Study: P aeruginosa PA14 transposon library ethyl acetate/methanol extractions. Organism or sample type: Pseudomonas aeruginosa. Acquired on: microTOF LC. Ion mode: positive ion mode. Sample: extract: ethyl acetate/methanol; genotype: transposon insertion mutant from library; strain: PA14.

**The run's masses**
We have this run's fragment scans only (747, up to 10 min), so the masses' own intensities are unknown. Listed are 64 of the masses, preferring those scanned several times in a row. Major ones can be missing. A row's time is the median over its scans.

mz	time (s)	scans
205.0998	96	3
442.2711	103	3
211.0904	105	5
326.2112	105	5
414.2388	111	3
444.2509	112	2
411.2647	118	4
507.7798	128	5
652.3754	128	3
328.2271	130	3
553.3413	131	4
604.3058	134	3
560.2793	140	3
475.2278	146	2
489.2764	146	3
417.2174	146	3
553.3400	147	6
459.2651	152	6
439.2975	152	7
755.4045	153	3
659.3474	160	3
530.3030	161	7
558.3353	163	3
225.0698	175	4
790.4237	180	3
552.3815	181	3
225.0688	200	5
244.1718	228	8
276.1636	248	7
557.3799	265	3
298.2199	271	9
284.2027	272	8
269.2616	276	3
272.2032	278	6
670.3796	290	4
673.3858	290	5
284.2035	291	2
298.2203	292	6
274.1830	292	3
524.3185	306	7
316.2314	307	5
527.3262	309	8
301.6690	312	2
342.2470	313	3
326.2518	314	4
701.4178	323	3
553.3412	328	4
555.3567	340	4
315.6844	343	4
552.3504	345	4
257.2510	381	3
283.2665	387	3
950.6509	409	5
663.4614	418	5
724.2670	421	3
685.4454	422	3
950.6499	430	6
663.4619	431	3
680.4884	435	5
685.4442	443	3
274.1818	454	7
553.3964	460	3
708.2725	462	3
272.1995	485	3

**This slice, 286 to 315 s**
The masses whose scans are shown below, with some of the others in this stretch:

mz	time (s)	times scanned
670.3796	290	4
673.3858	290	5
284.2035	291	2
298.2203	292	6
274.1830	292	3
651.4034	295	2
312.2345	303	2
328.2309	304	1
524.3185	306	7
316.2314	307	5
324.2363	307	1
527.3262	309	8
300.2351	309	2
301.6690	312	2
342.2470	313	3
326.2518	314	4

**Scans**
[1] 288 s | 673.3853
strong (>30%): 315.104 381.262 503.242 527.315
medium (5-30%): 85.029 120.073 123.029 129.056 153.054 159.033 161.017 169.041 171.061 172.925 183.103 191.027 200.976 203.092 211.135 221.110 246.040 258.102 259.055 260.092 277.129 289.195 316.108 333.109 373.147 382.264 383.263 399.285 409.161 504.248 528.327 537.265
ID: Tentative composition C32H58NaO13+. This scan alone may not settle the call. (p = 0.77).
Peak formulas, by exact mass:
- 85.029 C4H5O2+
- 123.029 C3H7O5+
- 129.056 C6H9O3+
- 153.054 C8H9O3+
- 183.103 C10H15O3+
- 203.092 C9H15O5+
- 211.135 C12H19O3+
- 383.263 C18H39O8+
- 399.285 C24H40NaO3+
- 503.242 C22H40NaO11+
- 527.315 C26H48NaO9+
Possible structures for C32H58O13 [M+Na]+ (probability):
- Rha-Rha-C10-C10, CCCCCCCC(CC(=O)O)OC(=O)CC(CCCCCCC)OC1OC(C)C(O)C(O)C1OC1OC(C)C(O)C(O)C1O 27%
- CCCCCCCC(CC(=O)O)OC(=O)CC(CCCCCCC)OC1OC(C)C(O)C(OC2OC(C)C(O)C(O)C2O)C1O 10%
- CCCCCC(C)C(CC(=O)O)OC(=O)CC(OC1OC(C)C(O)C(O)C1OC1OC(C)C(O)C(O)C1O)C(C)CCCCC 7%
- other 56%

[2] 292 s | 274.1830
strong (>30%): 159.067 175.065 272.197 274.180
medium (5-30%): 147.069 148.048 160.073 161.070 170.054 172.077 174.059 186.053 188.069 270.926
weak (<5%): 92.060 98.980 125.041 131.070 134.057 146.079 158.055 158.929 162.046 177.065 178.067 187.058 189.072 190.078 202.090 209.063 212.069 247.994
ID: Tentative composition C17H24NO2+. This scan alone may not settle the call.

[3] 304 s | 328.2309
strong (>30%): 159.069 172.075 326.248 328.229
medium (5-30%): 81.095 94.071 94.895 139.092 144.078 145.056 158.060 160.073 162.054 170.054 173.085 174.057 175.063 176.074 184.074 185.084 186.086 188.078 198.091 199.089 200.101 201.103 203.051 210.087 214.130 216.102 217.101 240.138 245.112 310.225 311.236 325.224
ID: Ion C21H30NO2+, likely [M+H]+ of C21H29NO2; structure open. (p = 0.84). Likely class: Quinolines and derivatives.
Peak formulas, by exact mass:
- 158.060 C10H8NO+
- 162.054 C9H8NO2+
- 172.075 C11H10NO+
- 174.057 C10H8NO2+
- 198.091 C13H12NO+
- 216.102 C13H14NO2+
- 240.138 C16H18NO+ loss of C5H12O
- 328.229 precursor
Possible structures for C21H29NO2 [M+H]+ (probability):
- CCCCCCC=CCCCCc1cc(O)c2ccccc2[n+]1[O-] (in silico) 12%
- other 88%

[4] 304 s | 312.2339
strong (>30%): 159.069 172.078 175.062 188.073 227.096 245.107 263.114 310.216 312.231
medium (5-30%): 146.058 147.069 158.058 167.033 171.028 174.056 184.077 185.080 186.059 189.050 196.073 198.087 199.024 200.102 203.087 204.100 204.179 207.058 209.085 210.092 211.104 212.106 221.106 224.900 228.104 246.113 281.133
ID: Tentative composition C21H30NO+. This scan alone may not settle the call. Much of the strong signal is not assigned to this ion.

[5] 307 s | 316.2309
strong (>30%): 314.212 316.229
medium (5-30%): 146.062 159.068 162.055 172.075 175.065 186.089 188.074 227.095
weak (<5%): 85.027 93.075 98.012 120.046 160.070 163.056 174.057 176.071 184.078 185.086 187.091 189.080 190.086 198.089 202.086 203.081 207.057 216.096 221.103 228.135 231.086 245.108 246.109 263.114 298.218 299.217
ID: Ion C20H30NO2+, likely [M+H]+ of C20H29NO2; structure open.

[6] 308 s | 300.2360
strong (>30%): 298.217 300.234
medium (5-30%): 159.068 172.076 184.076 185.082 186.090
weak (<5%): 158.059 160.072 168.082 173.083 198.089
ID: Ion formula C20H30NO+; adduct and structure open.

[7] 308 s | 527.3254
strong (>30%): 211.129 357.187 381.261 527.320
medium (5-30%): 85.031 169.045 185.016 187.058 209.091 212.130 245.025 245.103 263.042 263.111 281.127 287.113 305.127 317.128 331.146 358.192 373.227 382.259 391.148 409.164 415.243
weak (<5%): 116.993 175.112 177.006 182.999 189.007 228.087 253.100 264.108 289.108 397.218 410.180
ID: [M+Na]+ of C26H48O9; probably Rha-C10-C10, CCCCCCCC(CC(=O)O)OC(=O)CC(CCCCCCC)OC1OC(C)C(O)C(O)C1O or a near isomer. (p = 0.72).
Peak formulas, by exact mass:
- 175.112 C12H15O+
- 211.129 C10H20NaO3+
- 245.103 C11H17O6+
- 381.261 C20H38NaO5+
- 397.218 C19H34NaO7+
- 527.320 precursor

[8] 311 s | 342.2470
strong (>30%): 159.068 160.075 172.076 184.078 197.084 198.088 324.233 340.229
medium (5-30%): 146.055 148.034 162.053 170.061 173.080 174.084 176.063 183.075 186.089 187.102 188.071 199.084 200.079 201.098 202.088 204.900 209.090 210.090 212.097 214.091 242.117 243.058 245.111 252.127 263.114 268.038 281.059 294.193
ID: Tentative composition C22H32NO2+. This scan alone may not settle the call. (p = 0.76).
Peak formulas, by exact mass:
- 160.075 C10H10NO+
- 162.053 C9H8NO2+
- 170.061 C11H8NO+
- 172.076 C11H10NO+
- 184.078 C12H10NO+
- 188.071 C11H10NO2+
- 202.088 C12H12NO2+
- 242.117 C15H16NO2+
- 324.233 C22H30NO+ loss of H2O

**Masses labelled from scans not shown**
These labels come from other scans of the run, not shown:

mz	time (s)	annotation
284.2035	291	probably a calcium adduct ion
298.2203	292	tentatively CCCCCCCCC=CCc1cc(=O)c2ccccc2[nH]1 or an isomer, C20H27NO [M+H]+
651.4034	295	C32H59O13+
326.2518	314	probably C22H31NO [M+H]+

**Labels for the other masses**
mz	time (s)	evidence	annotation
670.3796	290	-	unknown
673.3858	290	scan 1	tentatively C32H58NaO13+
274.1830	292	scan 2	tentatively C17H24NO2+
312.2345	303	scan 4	tentatively C21H30NO+ (the spectrum may be mixed)
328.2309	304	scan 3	probably C21H29NO2 [M+H]+
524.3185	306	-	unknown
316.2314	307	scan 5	probably C20H29NO2 [M+H]+
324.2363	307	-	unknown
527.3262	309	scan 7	likely Rha-C10-C10 or an isomer, C26H48O9 [M+Na]+
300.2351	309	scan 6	probably C20H30NO+
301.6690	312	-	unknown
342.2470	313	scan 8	tentatively C22H32NO2+